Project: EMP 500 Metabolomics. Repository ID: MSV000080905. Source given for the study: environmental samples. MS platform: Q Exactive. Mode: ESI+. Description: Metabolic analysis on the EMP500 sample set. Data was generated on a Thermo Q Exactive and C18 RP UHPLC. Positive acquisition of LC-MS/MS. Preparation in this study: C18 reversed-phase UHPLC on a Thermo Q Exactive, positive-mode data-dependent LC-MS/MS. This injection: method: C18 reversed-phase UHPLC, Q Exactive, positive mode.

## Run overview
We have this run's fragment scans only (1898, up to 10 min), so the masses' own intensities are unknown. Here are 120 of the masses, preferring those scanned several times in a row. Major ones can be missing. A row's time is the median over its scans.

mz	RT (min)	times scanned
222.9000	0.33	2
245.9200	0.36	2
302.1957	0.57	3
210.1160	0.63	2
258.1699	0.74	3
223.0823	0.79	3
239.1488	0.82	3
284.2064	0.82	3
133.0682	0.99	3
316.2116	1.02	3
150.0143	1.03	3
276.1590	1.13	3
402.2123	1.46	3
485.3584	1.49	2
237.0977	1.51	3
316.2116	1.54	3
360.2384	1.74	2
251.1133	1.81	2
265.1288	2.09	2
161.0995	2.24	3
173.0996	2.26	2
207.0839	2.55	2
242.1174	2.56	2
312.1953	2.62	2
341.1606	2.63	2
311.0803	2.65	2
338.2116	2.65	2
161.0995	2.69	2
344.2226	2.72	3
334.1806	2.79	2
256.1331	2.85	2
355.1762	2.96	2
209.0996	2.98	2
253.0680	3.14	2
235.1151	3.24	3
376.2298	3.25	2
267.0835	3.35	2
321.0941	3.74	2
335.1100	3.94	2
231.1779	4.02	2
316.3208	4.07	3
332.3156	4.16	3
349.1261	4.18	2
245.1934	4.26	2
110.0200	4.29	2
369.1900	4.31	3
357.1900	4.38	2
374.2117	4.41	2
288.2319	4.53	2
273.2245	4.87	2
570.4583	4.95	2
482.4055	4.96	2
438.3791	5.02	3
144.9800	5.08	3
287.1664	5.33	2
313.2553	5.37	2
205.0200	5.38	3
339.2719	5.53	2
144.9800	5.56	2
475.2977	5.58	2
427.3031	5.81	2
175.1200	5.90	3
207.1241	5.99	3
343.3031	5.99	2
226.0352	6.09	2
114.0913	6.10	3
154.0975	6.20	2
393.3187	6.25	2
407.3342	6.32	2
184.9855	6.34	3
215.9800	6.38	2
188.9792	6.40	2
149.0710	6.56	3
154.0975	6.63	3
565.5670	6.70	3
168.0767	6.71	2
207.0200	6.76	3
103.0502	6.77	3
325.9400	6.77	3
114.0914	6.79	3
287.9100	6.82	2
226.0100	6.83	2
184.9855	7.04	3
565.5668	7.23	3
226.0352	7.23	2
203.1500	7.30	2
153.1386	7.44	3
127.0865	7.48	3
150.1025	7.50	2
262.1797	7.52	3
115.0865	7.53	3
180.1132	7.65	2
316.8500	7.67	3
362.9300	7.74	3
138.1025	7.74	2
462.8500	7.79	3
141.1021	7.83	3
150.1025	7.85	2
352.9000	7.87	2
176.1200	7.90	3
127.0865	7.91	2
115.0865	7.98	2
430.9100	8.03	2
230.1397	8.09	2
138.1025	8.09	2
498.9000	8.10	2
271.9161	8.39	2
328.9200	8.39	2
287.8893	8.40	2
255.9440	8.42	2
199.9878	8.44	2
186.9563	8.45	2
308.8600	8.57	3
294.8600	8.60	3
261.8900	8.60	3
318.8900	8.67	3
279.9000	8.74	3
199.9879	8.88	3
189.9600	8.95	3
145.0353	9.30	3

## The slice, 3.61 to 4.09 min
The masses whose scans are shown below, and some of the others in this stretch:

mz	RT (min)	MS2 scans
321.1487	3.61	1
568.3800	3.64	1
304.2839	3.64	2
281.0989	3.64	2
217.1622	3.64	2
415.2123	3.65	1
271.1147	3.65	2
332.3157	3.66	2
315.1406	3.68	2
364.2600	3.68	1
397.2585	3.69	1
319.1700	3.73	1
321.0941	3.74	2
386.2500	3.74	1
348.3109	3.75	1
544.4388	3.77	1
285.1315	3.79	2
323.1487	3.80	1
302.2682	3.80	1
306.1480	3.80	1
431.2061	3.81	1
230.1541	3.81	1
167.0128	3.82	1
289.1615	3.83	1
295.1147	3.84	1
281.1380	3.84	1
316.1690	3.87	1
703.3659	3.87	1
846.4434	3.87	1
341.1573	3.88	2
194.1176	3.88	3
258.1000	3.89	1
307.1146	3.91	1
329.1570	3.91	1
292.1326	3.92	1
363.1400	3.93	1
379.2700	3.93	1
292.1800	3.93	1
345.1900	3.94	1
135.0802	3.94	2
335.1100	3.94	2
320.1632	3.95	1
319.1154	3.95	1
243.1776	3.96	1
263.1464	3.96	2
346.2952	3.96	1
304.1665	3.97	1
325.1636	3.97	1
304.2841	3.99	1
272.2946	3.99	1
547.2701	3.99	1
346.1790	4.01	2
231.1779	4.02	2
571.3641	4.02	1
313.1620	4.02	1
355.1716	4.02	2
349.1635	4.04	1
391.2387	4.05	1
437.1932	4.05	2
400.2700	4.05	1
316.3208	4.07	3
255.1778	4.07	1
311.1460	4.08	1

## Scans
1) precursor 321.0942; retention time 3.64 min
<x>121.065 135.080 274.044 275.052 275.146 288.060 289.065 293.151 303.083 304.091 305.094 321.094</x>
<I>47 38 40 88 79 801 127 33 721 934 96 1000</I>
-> Losses from the precursor: H2O to 303.083. Fragments with one fitting formula: 121.065 C8H9O+. Ranked ion formulas (unconfirmed): C14H18NaO7+ 0.44; C11H17N2O9+ 0.20; C20H17O2S+ 0.16. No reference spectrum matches.

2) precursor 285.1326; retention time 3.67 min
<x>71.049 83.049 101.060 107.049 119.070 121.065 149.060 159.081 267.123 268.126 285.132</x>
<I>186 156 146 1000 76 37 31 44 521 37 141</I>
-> Composition C14H21O6+; not identified further. (p = 1.00) Class: Fatty Acyls.

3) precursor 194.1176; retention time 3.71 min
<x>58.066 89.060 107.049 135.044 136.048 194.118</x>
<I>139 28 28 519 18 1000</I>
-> Losses from the precursor: C3H9N to 135.044. Ion C11H16NO2+, likely [M]+ of C11H16NO2; structure open. (p = 0.88).
Possible structures for C11H16NO2 [M]+ (probability): (4-carboxyphenyl)methyl-trimethylazanium, C[N+](C)(C)Cc1ccc(C(=O)O)cc1: 57% | (3-carboxyphenyl)methyl-trimethylazanium, C[N+](C)(C)Cc1cccc(C(=O)O)c1: 6% | other: 37%

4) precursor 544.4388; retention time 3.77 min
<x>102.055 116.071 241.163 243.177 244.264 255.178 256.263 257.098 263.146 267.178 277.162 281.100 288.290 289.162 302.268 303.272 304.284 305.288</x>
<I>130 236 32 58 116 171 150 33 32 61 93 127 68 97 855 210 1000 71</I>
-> Fragments with one fitting formula: 116.071 C5H10NO2+, 102.055 C4H8NO2+. Ranked ion formulas (unconfirmed): C31H62NO4S+ 0.25. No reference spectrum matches.

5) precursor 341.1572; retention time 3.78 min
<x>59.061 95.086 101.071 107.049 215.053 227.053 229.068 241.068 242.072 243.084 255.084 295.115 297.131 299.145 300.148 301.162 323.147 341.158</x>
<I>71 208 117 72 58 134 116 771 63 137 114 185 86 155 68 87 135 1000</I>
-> Losses from the precursor: H2O to 323.147, C2H6O to 295.115. Ion formula probably C15H26NaO7+. The call may need more than this one scan. (p = 0.63)

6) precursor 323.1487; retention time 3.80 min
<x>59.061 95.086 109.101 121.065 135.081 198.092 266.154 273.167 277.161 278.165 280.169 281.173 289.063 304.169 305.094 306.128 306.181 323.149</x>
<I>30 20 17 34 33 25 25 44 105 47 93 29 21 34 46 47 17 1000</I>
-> Composition C17H23O6+; not identified further. This scan alone may not settle the call.

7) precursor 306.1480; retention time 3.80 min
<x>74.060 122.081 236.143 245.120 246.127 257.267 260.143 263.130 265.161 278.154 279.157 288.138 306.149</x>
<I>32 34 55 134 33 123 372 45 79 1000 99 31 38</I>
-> Losses from the precursor: CO to 278.154, CH2O2 to 260.143. Ranked ion formulas (unconfirmed): C20H20NO2+ 0.80; C12H24N3O4S+ 0.20. Top candidate: [M+H]+ of C20H19NO2. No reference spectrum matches.

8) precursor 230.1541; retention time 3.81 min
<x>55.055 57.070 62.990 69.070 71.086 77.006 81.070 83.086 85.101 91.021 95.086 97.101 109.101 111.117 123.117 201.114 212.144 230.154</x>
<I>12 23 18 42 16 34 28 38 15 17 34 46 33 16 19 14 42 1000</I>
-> Composition C15H20NO+; not identified further. (p = 0.98)

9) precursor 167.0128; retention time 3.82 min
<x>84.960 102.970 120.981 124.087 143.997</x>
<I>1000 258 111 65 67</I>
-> Reads as inorganic or metal-containing ion. (p = 0.80)

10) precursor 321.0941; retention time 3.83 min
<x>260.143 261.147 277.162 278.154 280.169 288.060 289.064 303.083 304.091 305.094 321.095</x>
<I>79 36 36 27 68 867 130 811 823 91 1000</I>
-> Losses from the precursor: H2O to 303.083. No formula scored well. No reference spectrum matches.

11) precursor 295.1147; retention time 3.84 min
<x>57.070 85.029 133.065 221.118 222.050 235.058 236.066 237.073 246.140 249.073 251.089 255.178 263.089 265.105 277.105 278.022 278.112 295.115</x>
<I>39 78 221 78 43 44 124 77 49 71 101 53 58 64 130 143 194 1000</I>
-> Losses from the precursor: H2O to 277.105, CH2O to 265.105, CH4O to 263.089, C2H6O to 249.073. Fragments with one fitting formula: 85.029 C4H5O2+, 57.070 C4H9+. No formula scored well. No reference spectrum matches.

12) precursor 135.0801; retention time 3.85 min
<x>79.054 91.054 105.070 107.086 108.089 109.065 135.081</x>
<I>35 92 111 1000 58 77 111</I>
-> Losses from the precursor: CO to 107.086, CH2O to 105.070. Ion C9H11O+, likely [M+H]+ of C9H10O; structure open. (p = 0.88). Class: Benzene and substituted derivatives.
Possible structures for C9H10O [M+H]+ (probability): 3,4-Dimethylbenzaldehyde, Cc1ccc(C=O)cc1C: 15% | 2,4-Dimethylbenzaldehyde, Cc1ccc(C=O)c(C)c1: 7% | 3,5-Dimethylbenzaldehyde, Cc1cc(C)cc(C=O)c1: 4% | other: 74%

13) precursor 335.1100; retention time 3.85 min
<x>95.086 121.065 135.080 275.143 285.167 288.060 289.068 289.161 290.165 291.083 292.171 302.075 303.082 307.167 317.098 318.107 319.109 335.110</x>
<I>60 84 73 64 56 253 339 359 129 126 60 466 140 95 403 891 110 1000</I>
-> Losses from the precursor: C2H6O to 289.068. Fragments with one fitting formula: 135.080 C9H11O+, 121.065 C8H9O+, 95.086 C7H11+. Ranked ion formulas (unconfirmed): C18H17F2O4+ 0.14. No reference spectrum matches.

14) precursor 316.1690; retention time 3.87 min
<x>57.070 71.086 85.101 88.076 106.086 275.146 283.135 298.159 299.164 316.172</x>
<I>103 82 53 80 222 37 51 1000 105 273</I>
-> Losses from the precursor: H2O to 298.159. Fragments with one fitting formula: 88.076 C4H10NO+, 85.101 C6H13+, 71.086 C5H11+, 57.070 C4H9+. Ranked ion formulas (unconfirmed): C22H22NO+ 0.58; C14H26N3O3S+ 0.42. Top candidate: [M+H]+ of C22H21NO. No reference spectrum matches.

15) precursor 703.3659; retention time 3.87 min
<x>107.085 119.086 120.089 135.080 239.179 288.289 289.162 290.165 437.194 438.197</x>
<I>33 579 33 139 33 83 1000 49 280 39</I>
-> Fragments with one fitting formula: 135.080 C9H11O+, 119.086 C9H11+. No formula scored well. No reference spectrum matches.

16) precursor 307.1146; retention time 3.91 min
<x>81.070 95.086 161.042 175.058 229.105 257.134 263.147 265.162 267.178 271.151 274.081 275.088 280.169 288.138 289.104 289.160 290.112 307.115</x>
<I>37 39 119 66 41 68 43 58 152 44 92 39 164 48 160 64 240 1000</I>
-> Losses from the precursor: H2O to 289.104, CH4O to 275.088. Fragments with one fitting formula: 95.086 C7H11+, 81.070 C6H9+. No formula scored well. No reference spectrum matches.

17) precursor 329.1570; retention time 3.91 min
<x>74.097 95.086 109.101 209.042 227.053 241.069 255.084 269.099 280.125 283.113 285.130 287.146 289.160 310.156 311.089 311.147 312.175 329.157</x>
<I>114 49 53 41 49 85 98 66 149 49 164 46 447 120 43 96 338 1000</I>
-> Losses from the precursor: H2O to 311.147, C2H2O to 287.146. Fragments with one fitting formula: 109.101 C8H13+, 95.086 C7H11+, 74.097 C4H12N+. No formula scored well. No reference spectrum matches.

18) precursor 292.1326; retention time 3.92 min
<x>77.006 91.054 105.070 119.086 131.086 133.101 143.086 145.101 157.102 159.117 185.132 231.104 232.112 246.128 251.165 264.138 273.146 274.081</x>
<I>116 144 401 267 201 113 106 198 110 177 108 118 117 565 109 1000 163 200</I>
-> Losses from the precursor: CO to 264.138, CH2O2 to 246.128, C2H4O2 to 232.112. Fragments with one fitting formula: 159.117 C12H15+, 145.101 C11H13+, 131.086 C10H11+, 119.086 C9H11+, 105.070 C8H9+. Ranked ion formulas (unconfirmed): C19H18NO2+ 0.67; C11H22N3O4S+ 0.24. Top candidate: [M+H]+ of C19H17NO2. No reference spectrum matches.

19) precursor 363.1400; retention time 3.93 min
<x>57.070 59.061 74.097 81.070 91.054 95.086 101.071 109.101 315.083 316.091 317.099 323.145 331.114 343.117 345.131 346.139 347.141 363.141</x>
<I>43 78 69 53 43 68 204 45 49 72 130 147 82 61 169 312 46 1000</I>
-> Losses from the precursor: CH4O to 331.114, C2H6O to 317.099. Fragments with one fitting formula: 101.071 C4H9N2O+, 95.086 C7H11+, 81.070 C6H9+, 74.097 C4H12N+, 59.061 C2H7N2+. No formula scored well. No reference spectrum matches.

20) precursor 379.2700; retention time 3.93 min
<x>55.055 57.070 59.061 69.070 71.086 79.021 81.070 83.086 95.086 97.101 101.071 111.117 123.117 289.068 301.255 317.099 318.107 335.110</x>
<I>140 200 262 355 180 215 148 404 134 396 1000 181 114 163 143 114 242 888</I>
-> Fragments with one fitting formula: 101.071 C4H9N2O+, 97.101 C7H13+, 83.086 C6H11+, 69.070 C5H9+, 59.061 C2H7N2+. No formula scored well. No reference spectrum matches.

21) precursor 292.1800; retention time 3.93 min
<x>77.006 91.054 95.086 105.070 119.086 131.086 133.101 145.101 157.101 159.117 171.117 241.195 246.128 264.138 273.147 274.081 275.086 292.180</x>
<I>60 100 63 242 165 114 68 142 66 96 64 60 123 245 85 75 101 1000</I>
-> Fragments with one fitting formula: 145.101 C11H13+, 131.086 C10H11+, 119.086 C9H11+, 105.070 C8H9+, 91.054 C7H7+. No formula scored well. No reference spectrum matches.

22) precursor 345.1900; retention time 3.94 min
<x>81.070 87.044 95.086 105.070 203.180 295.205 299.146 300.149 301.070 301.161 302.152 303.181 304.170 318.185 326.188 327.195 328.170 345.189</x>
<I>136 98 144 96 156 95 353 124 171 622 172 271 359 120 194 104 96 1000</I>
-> Fragments with one fitting formula: 105.070 C8H9+, 95.086 C7H11+, 87.044 C4H7O2+, 81.070 C6H9+. No formula scored well. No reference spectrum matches.

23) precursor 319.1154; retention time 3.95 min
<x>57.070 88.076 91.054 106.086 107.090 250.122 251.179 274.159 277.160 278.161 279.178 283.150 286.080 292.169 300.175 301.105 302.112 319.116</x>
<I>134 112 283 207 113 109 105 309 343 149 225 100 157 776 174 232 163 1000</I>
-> Losses from the precursor: H2O to 301.105. Ion formula probably C15H20NaO6+.

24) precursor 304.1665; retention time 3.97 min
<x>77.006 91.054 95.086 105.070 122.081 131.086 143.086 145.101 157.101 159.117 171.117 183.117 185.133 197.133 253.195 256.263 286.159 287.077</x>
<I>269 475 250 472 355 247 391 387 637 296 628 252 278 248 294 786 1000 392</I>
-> Fragments with one fitting formula: 171.117 C13H15+, 157.101 C12H13+, 143.086 C11H11+, 105.070 C8H9+, 91.054 C7H7+. No formula scored well. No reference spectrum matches.

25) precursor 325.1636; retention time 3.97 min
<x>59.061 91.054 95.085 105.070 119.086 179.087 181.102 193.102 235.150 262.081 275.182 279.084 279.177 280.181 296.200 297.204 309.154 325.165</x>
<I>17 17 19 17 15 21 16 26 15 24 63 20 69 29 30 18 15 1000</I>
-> Fragments with one fitting formula: 119.086 C9H11+, 105.070 C8H9+, 95.085 C7H11+, 91.054 C7H7+, 59.061 C2H7N2+. No formula scored well. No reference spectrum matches.

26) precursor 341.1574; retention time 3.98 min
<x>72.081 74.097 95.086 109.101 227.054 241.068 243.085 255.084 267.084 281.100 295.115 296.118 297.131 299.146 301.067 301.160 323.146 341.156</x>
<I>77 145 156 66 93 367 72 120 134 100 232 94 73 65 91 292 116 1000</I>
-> Losses from the precursor: C2H2O to 299.146. Ion formula probably C15H26NaO7+. Another ion of the same compound would help confirm this. (p = 0.68)

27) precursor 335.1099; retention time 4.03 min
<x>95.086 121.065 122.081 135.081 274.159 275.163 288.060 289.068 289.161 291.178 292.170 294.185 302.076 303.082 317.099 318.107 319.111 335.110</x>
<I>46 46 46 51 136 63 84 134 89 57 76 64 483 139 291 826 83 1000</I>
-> Losses from the precursor: H2O to 317.099, C2H6O to 289.068. Fragments with one fitting formula: 135.081 C9H11O+, 122.081 C4H12NO3+, 121.065 C8H9O+, 95.086 C7H11+. Ranked ion formulas (unconfirmed): C15H20NaO7+ 0.44; C21H19O2S+ 0.24. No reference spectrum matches.

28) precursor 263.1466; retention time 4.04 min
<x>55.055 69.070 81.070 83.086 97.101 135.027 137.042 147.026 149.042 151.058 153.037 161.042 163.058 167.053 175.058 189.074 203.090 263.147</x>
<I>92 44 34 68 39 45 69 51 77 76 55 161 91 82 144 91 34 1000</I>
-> Ion C16H23OS+, likely [M+H]+ of C16H22OS; structure open. (p = 0.77).
Possible structures for C16H22OS [M+H]+ (probability): CC1(C)CCCC2(C)c3ccccc3S(=O)CC12 (in silico): 11% | other: 89%

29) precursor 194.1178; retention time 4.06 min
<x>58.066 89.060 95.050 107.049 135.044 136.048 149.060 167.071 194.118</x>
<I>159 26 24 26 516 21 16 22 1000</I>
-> Losses from the precursor: C3H9N to 135.044. Ion C11H16NO2+, likely [M]+ of C11H16NO2; structure open. (p = 0.87).
Possible structures for C11H16NO2 [M]+ (probability): (4-carboxyphenyl)methyl-trimethylazanium, C[N+](C)(C)Cc1ccc(C(=O)O)cc1: 57% | (3-carboxyphenyl)methyl-trimethylazanium, C[N+](C)(C)Cc1cccc(C(=O)O)c1: 6% | other: 37%

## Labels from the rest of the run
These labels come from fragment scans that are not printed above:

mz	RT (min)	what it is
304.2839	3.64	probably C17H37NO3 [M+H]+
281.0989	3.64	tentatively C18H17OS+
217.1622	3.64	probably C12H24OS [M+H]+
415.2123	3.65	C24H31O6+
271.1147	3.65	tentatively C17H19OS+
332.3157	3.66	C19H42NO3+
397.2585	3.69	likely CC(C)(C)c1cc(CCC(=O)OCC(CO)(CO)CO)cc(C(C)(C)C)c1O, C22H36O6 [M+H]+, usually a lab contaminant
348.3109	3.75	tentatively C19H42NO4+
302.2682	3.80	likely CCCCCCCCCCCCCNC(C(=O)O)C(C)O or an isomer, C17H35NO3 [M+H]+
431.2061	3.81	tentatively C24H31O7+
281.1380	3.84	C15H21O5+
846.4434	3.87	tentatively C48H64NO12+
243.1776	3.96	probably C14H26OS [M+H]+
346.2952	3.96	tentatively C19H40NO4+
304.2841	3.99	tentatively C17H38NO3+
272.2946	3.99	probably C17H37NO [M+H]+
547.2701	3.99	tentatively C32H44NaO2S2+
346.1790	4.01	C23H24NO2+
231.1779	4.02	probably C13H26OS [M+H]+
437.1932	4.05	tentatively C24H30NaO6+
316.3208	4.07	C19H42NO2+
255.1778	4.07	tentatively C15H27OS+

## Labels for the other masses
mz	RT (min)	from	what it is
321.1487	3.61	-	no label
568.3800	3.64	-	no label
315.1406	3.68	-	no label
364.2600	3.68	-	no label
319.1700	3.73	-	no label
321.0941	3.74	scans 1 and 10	no label
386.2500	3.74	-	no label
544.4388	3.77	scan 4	no label
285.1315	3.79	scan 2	C14H21O6+
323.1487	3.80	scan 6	probably C17H23O6+
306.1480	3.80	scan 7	no label
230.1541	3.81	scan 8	C15H20NO+
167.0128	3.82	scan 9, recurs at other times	probably an inorganic or metal-containing ion (perhaps background, or a peak's tail)
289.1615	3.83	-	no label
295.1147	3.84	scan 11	no label
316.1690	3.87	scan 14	no label
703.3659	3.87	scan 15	no label
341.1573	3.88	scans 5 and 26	tentatively C15H26NaO7+
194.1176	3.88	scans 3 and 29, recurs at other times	probably C11H16NO2 [M]+ (perhaps background, or a peak's tail)
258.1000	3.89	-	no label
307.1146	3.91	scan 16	no label
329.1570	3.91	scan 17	no label
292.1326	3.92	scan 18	no label
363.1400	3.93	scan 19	no label
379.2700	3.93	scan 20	no label
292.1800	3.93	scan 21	no label
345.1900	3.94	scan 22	no label
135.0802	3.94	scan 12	probably C9H10O [M+H]+
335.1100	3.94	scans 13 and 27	no label
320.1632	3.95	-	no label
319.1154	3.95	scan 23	tentatively C15H20NaO6+
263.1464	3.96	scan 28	probably C16H22OS [M+H]+
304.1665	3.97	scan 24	no label
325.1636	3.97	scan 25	no label
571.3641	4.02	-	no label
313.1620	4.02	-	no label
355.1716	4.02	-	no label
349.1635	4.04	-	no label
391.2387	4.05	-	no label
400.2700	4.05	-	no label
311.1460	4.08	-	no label